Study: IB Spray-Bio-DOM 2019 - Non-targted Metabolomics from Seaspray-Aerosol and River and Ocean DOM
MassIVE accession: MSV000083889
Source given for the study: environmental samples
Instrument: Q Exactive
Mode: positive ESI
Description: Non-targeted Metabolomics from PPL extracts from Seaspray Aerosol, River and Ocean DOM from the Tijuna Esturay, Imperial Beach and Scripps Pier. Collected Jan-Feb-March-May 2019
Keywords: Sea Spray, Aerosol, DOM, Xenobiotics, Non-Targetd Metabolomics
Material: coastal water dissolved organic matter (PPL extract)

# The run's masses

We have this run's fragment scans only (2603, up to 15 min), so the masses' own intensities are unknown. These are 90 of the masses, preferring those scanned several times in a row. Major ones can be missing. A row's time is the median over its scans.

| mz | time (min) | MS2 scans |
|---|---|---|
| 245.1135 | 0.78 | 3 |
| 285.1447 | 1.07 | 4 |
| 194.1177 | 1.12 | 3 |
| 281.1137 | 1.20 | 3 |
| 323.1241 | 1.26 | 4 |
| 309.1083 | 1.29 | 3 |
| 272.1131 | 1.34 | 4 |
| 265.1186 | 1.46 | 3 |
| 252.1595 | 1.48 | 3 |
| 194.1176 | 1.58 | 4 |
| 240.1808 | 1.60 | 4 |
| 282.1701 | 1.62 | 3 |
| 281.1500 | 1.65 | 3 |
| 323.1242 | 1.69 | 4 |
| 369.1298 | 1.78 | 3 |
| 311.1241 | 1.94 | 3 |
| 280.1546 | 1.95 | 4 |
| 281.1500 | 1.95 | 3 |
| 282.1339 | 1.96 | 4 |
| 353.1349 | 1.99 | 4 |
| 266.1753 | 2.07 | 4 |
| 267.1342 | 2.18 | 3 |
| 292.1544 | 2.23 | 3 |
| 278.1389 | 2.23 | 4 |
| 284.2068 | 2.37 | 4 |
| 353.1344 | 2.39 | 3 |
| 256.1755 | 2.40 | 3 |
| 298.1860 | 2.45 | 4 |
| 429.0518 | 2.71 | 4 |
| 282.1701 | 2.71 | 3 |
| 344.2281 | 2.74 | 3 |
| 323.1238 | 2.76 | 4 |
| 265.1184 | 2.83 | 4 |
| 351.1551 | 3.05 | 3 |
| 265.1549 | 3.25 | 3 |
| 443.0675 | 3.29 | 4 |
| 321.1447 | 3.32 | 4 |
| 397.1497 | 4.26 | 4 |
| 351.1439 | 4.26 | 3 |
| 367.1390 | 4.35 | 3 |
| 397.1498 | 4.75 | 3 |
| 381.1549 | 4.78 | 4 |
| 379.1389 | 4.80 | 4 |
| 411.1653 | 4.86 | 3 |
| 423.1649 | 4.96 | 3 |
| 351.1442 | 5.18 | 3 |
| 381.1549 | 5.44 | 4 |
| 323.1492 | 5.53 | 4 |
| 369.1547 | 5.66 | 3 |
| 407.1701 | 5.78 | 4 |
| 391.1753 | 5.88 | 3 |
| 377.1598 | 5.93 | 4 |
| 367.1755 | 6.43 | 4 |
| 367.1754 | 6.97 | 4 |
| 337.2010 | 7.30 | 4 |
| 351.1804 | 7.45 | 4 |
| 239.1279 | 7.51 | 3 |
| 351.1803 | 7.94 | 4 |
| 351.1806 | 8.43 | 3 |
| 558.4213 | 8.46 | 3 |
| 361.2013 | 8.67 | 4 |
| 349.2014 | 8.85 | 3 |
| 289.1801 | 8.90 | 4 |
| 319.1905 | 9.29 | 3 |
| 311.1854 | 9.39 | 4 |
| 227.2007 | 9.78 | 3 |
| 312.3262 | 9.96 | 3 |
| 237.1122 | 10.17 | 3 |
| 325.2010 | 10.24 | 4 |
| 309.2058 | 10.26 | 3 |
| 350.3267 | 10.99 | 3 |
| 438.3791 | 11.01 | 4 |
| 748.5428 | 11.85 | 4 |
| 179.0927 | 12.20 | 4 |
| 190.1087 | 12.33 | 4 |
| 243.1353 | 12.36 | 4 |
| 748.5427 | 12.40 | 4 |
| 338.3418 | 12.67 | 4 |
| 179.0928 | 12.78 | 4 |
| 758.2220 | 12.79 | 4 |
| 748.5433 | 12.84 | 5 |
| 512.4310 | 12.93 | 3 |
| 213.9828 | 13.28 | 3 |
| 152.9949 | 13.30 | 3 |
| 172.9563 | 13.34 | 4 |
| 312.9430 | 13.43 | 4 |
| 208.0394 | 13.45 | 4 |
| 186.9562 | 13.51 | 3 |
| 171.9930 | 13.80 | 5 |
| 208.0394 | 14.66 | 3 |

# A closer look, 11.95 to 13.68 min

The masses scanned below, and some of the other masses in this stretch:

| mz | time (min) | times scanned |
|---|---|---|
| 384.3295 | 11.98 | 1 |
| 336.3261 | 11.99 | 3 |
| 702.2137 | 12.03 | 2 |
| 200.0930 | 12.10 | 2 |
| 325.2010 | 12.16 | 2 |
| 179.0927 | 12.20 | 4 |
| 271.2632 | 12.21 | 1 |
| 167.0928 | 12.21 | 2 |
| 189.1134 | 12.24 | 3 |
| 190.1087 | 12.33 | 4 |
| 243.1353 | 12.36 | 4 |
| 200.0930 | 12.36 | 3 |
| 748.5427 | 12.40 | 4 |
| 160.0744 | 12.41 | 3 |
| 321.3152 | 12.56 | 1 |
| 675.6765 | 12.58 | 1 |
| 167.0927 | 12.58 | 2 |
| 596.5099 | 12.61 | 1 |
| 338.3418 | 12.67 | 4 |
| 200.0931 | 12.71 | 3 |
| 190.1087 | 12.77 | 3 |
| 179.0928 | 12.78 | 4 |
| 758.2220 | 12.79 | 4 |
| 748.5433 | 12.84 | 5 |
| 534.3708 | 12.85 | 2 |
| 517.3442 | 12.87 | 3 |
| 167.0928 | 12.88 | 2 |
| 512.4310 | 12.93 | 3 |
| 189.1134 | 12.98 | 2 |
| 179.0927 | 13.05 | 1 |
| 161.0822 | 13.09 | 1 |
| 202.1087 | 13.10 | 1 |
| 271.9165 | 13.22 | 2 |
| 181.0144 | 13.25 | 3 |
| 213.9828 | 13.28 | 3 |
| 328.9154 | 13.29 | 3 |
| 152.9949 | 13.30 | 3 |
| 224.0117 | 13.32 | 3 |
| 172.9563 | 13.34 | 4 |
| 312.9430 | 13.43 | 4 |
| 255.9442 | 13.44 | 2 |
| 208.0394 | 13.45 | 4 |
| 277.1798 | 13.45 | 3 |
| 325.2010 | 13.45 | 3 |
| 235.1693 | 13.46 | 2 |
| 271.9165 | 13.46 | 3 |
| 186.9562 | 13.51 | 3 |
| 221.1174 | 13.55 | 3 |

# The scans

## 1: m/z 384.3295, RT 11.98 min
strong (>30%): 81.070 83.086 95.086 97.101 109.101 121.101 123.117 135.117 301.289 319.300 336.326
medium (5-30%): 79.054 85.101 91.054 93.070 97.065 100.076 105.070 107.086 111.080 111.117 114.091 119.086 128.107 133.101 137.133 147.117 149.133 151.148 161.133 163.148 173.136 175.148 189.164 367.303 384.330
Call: Likely formula C23H45NOS ([M+H]+, ion C23H46NOS+).
Fragment ions:
79.054: C6H7+
81.070: C6H9+
83.086: C6H11+
85.101: C6H13+
91.054: C7H7+
93.070: C7H9+
95.086: C7H11+
97.065: C6H9O+
97.101: C7H13+
100.076: C5H10NO+
105.070: C8H9+
107.086: C8H11+
109.101: C8H13+
111.080: C7H11O+
111.117: C8H15+
114.091: C6H12NO+
119.086: C9H11+
121.101: C9H13+
123.117: C9H15+
128.107: C7H14NO+
133.101: C10H13+
135.117: C10H15+
137.133: C10H17+
147.117: C11H15+
149.133: C11H17+
151.148: C11H19+
161.133: C12H17+
163.148: C12H19+
173.136: C10H21S+
175.148: C13H19+
189.164: C14H21+
301.289: C22H37+
319.300: C22H39O+
336.326: C22H42NO+ (CH4S lost)
367.303: C23H43OS+ (NH3 lost)
384.330: C23H46NOS+ precursor

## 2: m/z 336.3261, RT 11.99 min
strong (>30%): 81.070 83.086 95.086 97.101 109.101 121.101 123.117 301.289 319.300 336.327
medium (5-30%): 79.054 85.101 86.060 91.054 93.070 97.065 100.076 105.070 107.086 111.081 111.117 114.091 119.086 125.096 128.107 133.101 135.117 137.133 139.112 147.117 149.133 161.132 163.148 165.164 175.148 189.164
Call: Ion formula C22H42NO+; adduct and structure open.
Fragment ions:
79.054: C6H7+
81.070: C6H9+
83.086: C6H11+
85.101: C6H13+
86.060: C4H8NO+
91.054: C7H7+
93.070: C7H9+
95.086: C7H11+
97.065: C6H9O+
97.101: C7H13+
100.076: C5H10NO+
105.070: C8H9+
107.086: C8H11+
109.101: C8H13+
111.081: C7H11O+
111.117: C8H15+
114.091: C6H12NO+
119.086: C9H11+
121.101: C9H13+
123.117: C9H15+
125.096: C8H13O+
128.107: C7H14NO+
133.101: C10H13+
135.117: C10H15+
137.133: C10H17+
139.112: C9H15O+
147.117: C11H15+
149.133: C11H17+
161.132: C12H17+
163.148: C12H19+
165.164: C12H21+
175.148: C13H19+
301.289: C22H37+ (H2O + NH3 lost)
319.300: C22H39O+ (NH3 lost)
336.327: C22H42NO+ precursor

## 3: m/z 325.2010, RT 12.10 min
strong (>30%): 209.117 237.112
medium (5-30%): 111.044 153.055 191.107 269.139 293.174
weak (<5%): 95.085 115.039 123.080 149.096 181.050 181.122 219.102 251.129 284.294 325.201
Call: Likely formula C18H28O5 ([M+H]+, ion C18H29O5+).
Fragment ions:
111.044: C6H7O2+
153.055: C8H9O3+
191.107: C12H15O2+
209.117: C12H17O3+
237.112: C13H17O4+ (C5H12O lost)
269.139: C14H21O5+ (C4H8 lost)
293.174: C17H25O4+ (CH4O lost)
325.201: C18H29O5+ precursor

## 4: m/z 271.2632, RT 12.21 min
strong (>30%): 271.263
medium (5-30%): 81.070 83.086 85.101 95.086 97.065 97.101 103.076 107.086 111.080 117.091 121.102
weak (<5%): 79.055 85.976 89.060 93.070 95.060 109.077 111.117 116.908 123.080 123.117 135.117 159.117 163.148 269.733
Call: Likely formula C17H34O2 ([M+H]+, ion C17H35O2+).
Fragment ions:
79.055: C6H7+
81.070: C6H9+
83.086: C6H11+
85.101: C6H13+
93.070: C7H9+
95.086: C7H11+
97.065: C6H9O+
97.101: C7H13+
103.076: C5H11O2+
107.086: C8H11+
111.080: C7H11O+
111.117: C8H15+
117.091: C6H13O2+
121.102: C9H13+
123.117: C9H15+
135.117: C10H15+
271.263: C17H35O2+ precursor

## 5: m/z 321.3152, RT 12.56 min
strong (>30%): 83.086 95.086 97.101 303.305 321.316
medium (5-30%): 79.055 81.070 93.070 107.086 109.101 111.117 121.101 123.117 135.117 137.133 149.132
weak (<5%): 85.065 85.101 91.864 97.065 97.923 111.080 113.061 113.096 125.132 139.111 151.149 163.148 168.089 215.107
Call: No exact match. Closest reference: FA 18:1 ([M+H-H2O]+ 265.2526), shifted by +56.0626 (+C4H8). (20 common, 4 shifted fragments) Ion formula C22H41O+. Reads as C4H8 more (longer chain). The scaffold is a hypothesis.
Fragment ions:
79.055: C6H7+
81.070: C6H9+
83.086: C6H11+
85.065: C5H9O+
85.101: C6H13+
93.070: C7H9+
95.086: C7H11+
97.065: C6H9O+
97.101: C7H13+
107.086: C8H11+
109.101: C8H13+
111.080: C7H11O+
111.117: C8H15+
113.096: C7H13O+
121.101: C9H13+
123.117: C9H15+
125.132: C9H17+
135.117: C10H15+
137.133: C10H17+
139.111: C9H15O+
149.132: C11H17+
151.149: C11H19+
163.148: C12H19+
303.305: C22H39+ (H2O lost)
321.316: C22H41O+ precursor

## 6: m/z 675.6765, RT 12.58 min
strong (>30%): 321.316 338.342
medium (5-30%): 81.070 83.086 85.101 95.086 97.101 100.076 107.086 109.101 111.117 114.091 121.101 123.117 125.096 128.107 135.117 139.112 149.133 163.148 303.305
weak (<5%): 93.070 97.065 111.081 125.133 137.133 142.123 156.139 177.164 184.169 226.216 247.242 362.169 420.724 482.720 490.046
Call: Ion formula C44H87N2O2+; adduct and structure open.
Fragment ions:
81.070: C6H9+
83.086: C6H11+
85.101: C6H13+
93.070: C7H9+
95.086: C7H11+
97.065: C6H9O+
97.101: C7H13+
100.076: C5H10NO+
107.086: C8H11+
109.101: C8H13+
111.117: C8H15+
114.091: C6H12NO+
121.101: C9H13+
123.117: C9H15+
125.096: C8H13O+
128.107: C7H14NO+
135.117: C10H15+
139.112: C9H15O+
149.133: C11H17+
163.148: C12H19+
177.164: C13H21+
303.305: C22H39+
321.316: C22H41O+
338.342: C22H44NO+

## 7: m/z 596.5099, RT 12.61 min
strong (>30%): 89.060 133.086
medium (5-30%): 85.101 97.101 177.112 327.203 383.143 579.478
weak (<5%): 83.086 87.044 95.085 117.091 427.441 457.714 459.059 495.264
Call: Likely formula C32H66O8 ([M+NH4]+, ion C32H70NO8+). Likely class: Organooxygen compounds.
Structure candidates for C32H66O8 [M+NH4]+, most likely first:
CCCCCCCCCCCCCCCCCCOCCOCCOCCOCCOCCOCCOCCO, p=0.51
none of these, p=0.49
Fragment ions:
83.086: C6H11+
85.101: C6H13+
87.044: C4H7O2+
97.101: C7H13+
117.091: C6H13O2+

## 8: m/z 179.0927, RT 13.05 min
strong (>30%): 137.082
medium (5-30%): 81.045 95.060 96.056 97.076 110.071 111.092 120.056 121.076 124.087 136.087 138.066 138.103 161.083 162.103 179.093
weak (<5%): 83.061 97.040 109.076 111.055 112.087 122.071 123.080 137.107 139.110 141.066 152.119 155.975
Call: Ion formula C8H11N4O+; adduct and structure open.
Fragment ions:
81.045: C4H5N2+ (C4H6N2O lost)
95.060: C5H7N2+ (C3H4N2O lost)
96.056: C4H6N3+ (C4H5NO lost)
97.040: C4H5N2O+ (C4H6N2 lost)
97.076: C5H9N2+ (C3H2N2O lost)
110.071: C5H8N3+ (C3H3NO lost)
111.092: C6H11N2+ (C2N2O lost)
120.056: C6H6N3+ (C2H5NO lost)
121.076: C7H9N2+ (CH2N2O lost)
122.071: C6H8N3+ (C2H3NO lost)
124.087: C6H10N3+ (C2HNO lost)
136.087: C7H10N3+ (HNCO lost)
137.082: C6H9N4+ (C2H2O lost)
138.066: C6H8N3O+ (C2H3N lost)
161.083: C8H9N4+ (H2O lost)
179.093: C8H11N4O+ precursor

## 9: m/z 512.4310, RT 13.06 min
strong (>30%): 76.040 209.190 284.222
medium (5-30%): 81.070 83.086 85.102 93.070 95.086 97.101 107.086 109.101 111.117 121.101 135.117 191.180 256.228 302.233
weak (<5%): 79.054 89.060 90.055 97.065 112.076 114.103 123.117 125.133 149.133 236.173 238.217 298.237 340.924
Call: Ion formula C30H58NO5+; adduct and structure open. Likely class: Carboxylic acids and derivatives.
Fragment ions:
76.040: C2H6NO2+
79.054: C6H7+
81.070: C6H9+
83.086: C6H11+
85.102: C6H13+
93.070: C7H9+
95.086: C7H11+
97.065: C6H9O+
97.101: C7H13+
107.086: C8H11+
109.101: C8H13+
111.117: C8H15+
121.101: C9H13+
135.117: C10H15+
149.133: C11H17+
191.180: C14H23+
209.190: C14H25O+
256.228: C15H30NO2+
284.222: C16H30NO3+
298.237: C17H32NO3+
302.233: C16H32NO4+

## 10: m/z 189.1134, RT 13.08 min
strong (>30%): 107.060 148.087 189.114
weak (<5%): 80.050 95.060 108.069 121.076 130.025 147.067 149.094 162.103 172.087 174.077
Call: Ion formula C10H13N4+; adduct and structure open.
Fragment ions:
107.060: C6H7N2+ (C4H6N2 lost)
147.067: C7H7N4+ (C3H6 lost)
148.087: C8H10N3+ (C2H3N lost)
189.114: C10H13N4+ precursor

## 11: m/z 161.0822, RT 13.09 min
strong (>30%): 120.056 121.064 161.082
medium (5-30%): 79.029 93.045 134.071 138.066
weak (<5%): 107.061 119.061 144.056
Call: Ion formula C8H9N4+; adduct and structure open.
Fragment ions:
79.029: C4H3N2+ (C4H6N2 lost)
93.045: C5H5N2+ (C3H4N2 lost)
120.056: C6H6N3+ (C2H3N lost)
121.064: C6H7N3+•
134.071: C7H8N3+ (HCN lost)
161.082: C8H9N4+ precursor

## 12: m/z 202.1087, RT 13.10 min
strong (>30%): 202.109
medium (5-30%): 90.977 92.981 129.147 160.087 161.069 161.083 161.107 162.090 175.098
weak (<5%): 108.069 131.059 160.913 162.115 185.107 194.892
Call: Ion formula C10H12N5+; adduct and structure open. Another ion of the same compound would help confirm this.
Fragment ions:
108.069: C6H8N2+•
160.087: C9H10N3+ (CH2N2 lost)
161.069: C7H7N5+•
161.083: C8H9N4+ (C2H3N lost)
162.090: C8H10N4+•
175.098: C9H11N4+ (HCN lost)
202.109: C10H12N5+ precursor

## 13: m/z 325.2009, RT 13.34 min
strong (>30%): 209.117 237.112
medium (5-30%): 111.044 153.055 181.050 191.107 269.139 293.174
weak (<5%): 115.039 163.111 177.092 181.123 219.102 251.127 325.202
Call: Likely formula C18H28O5 ([M+H]+, ion C18H29O5+).
Fragment ions:
111.044: C6H7O2+
153.055: C8H9O3+
181.050: C9H9O4+
191.107: C12H15O2+
209.117: C12H17O3+
237.112: C13H17O4+ (C5H12O lost)
269.139: C14H21O5+ (C4H8 lost)
293.174: C17H25O4+ (CH4O lost)
325.202: C18H29O5+ precursor

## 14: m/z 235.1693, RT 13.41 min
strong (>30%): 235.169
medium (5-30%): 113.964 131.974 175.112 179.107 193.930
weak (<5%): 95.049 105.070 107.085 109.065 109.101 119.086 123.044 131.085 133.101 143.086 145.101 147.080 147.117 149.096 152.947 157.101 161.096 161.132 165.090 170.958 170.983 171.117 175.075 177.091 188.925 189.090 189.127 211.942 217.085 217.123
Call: Ion formula C15H23O2+; adduct and structure open.
Fragment ions:
95.049: C6H7O+
105.070: C8H9+
107.085: C8H11+
109.065: C7H9O+
109.101: C8H13+
119.086: C9H11+
123.044: C7H7O2+
131.085: C10H11+
133.101: C10H13+
145.101: C11H13+ (C4H10O2 lost)
147.080: C10H11O+ (C5H12O lost)
147.117: C11H15+ (C4H8O2 lost)
149.096: C10H13O+ (C5H10O lost)
157.101: C12H13+
161.096: C11H13O+ (C4H10O lost)
161.132: C12H17+ (C3H6O2 lost)
171.117: C13H15+
175.112: C12H15O+ (C3H8O lost)
177.091: C11H13O2+ (C4H10 lost)
179.107: C11H15O2+ (C4H8 lost)
189.127: C13H17O+ (C2H6O lost)
235.169: C15H23O2+ precursor

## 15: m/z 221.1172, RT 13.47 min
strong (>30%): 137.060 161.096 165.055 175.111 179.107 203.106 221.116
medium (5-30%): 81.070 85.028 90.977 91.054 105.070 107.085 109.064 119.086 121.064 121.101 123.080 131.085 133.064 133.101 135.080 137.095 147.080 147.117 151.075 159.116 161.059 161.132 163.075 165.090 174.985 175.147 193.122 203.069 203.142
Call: Ion formula C13H17O3+; adduct and structure open.
Fragment ions:
81.070: C6H9+
85.028: C4H5O2+
91.054: C7H7+
105.070: C8H9+
107.085: C8H11+
109.064: C7H9O+
119.086: C9H11+
121.064: C8H9O+
121.101: C9H13+
123.080: C8H11O+ (C5H6O2 lost)
131.085: C10H11+ (C3H6O3 lost)
133.064: C9H9O+ (C4H8O2 lost)
133.101: C10H13+ (C3H4O3 lost)
135.080: C9H11O+ (C4H6O2 lost)
137.060: C8H9O2+ (C5H8O lost)
137.095: C9H13O+ (C4H4O2 lost)
147.080: C10H11O+ (C3H6O2 lost)
147.117: C11H15+ (C2H2O3 lost)
151.075: C9H11O2+ (C4H6O lost)
161.059: C10H9O2+ (C3H8O lost)
161.096: C11H13O+ (C2H4O2 lost)
163.075: C10H11O2+ (C3H6O lost)
165.055: C9H9O3+ (C4H8 lost)
175.111: C12H15O+ (CH2O2 lost)
179.107: C11H15O2+ (C2H2O lost)
193.122: C12H17O2+ (CO lost)
203.106: C13H15O2+ (H2O lost)
221.116: C13H17O3+ precursor

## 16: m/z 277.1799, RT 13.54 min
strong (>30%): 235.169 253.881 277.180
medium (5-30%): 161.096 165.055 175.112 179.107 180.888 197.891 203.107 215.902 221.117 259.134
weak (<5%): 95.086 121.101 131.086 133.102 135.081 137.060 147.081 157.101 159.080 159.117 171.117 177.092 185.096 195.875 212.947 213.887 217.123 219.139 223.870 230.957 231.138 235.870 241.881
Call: Ion formula C17H25O3+; adduct and structure open.
Fragment ions:
133.102: C10H13+
159.117: C12H15+
161.096: C11H13O+
165.055: C9H9O3+
175.112: C12H15O+
179.107: C11H15O2+ (C6H10O lost)
203.107: C13H15O2+ (C4H10O lost)
217.123: C14H17O2+ (C3H8O lost)
221.117: C13H17O3+ (C4H8 lost)
235.169: C15H23O2+ (C2H2O lost)
277.180: C17H25O3+ precursor

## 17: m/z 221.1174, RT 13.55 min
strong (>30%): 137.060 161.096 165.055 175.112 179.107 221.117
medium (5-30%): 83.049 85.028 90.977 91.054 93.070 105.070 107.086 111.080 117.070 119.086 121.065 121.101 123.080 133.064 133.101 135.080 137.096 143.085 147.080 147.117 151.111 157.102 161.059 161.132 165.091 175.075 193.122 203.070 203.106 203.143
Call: Ion formula C13H17O3+; adduct and structure open.
Fragment ions:
83.049: C5H7O+
85.028: C4H5O2+
91.054: C7H7+
93.070: C7H9+
105.070: C8H9+
107.086: C8H11+
111.080: C7H11O+
117.070: C9H9+
119.086: C9H11+
121.065: C8H9O+
121.101: C9H13+
123.080: C8H11O+ (C5H6O2 lost)
133.064: C9H9O+ (C4H8O2 lost)
133.101: C10H13+ (C3H4O3 lost)
135.080: C9H11O+ (C4H6O2 lost)
137.060: C8H9O2+ (C5H8O lost)
137.096: C9H13O+ (C4H4O2 lost)
143.085: C11H11+ (C2H6O3 lost)
147.080: C10H11O+ (C3H6O2 lost)
147.117: C11H15+ (C2H2O3 lost)
151.111: C10H15O+ (C3H2O2 lost)
157.102: C12H13+ (CH2O2 + H2O lost)
161.059: C10H9O2+ (C3H8O lost)
161.096: C11H13O+ (C2H4O2 lost)
165.055: C9H9O3+ (C4H8 lost)
165.091: C10H13O2+ (C3H4O lost)
175.075: C11H11O2+ (C2H6O lost)
175.112: C12H15O+ (CH2O2 lost)
179.107: C11H15O2+ (C2H2O lost)
193.122: C12H17O2+ (CO lost)
203.106: C13H15O2+ (H2O lost)
221.117: C13H17O3+ precursor

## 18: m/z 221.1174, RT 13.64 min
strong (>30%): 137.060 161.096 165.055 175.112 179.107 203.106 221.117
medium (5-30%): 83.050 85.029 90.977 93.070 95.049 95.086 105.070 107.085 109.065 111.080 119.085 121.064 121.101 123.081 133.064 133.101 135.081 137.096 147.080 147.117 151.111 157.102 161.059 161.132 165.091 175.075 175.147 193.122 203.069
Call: Ion formula C13H17O3+; adduct and structure open.
Fragment ions:
83.050: C5H7O+
85.029: C4H5O2+
93.070: C7H9+
95.049: C6H7O+
95.086: C7H11+
105.070: C8H9+
107.085: C8H11+
109.065: C7H9O+
111.080: C7H11O+
119.085: C9H11+
121.064: C8H9O+
121.101: C9H13+
123.081: C8H11O+ (C5H6O2 lost)
133.064: C9H9O+ (C4H8O2 lost)
133.101: C10H13+ (C3H4O3 lost)
135.081: C9H11O+ (C4H6O2 lost)
137.060: C8H9O2+ (C5H8O lost)
137.096: C9H13O+ (C4H4O2 lost)
147.080: C10H11O+ (C3H6O2 lost)
147.117: C11H15+ (C2H2O3 lost)
151.111: C10H15O+ (C3H2O2 lost)
157.102: C12H13+ (CH2O2 + H2O lost)
161.059: C10H9O2+ (C3H8O lost)
161.096: C11H13O+ (C2H4O2 lost)
165.055: C9H9O3+ (C4H8 lost)
165.091: C10H13O2+ (C3H4O lost)
175.075: C11H11O2+ (C2H6O lost)
175.112: C12H15O+ (CH2O2 lost)
179.107: C11H15O2+ (C2H2O lost)
193.122: C12H17O2+ (CO lost)
203.106: C13H15O2+ (H2O lost)
221.117: C13H17O3+ precursor

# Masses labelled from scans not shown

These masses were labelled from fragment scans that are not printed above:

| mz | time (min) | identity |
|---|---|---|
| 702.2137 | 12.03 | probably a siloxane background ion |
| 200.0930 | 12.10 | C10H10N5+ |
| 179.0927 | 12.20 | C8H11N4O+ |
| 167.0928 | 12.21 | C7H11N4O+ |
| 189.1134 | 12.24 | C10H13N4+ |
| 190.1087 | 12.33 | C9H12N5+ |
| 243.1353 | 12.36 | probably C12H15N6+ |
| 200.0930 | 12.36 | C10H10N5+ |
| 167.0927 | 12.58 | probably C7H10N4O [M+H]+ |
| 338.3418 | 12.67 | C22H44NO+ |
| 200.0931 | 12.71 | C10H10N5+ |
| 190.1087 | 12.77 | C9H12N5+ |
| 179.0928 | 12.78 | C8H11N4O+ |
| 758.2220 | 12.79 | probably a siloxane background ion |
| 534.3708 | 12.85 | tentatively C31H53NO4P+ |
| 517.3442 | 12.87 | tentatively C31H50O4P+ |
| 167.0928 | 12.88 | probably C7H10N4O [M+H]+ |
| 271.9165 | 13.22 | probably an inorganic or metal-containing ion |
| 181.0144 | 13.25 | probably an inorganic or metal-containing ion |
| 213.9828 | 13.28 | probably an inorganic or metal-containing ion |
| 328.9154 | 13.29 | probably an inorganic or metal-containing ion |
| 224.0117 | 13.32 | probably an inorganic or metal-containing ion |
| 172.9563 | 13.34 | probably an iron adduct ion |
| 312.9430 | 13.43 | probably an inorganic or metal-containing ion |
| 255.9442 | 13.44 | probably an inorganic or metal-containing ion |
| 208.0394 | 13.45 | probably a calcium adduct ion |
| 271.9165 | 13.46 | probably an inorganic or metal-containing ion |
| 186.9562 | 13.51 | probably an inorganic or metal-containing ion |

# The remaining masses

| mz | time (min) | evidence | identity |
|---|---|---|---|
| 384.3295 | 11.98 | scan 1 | probably C23H45NOS [M+H]+ |
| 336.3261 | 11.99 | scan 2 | C22H42NO+ |
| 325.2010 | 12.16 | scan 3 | probably C18H28O5 [M+H]+ |
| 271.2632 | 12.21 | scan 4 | probably C17H34O2 [M+H]+ |
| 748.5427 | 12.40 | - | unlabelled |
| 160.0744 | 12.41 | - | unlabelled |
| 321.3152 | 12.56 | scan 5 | C22H41O+ |
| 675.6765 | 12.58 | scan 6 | C44H87N2O2+ |
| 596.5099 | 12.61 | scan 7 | probably C32H66O8 [M+NH4]+, in a PEG-type series, so probably a contaminant |
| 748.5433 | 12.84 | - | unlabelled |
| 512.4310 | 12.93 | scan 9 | C30H58NO5+ |
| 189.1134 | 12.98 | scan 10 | C10H13N4+ |
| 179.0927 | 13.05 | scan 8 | C8H11N4O+ |
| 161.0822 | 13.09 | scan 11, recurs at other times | C8H9N4+ (perhaps background, or a peak's tail) |
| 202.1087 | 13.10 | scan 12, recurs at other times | probably C10H12N5+ (perhaps background, or a peak's tail) |
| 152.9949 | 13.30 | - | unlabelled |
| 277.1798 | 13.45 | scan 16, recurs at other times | C17H25O3+ (perhaps background, or a peak's tail) |
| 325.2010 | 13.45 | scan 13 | probably C18H28O5 [M+H]+ |
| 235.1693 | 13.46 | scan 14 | C15H23O2+ |
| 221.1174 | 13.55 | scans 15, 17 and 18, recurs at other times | C13H17O3+ (perhaps background, or a peak's tail) |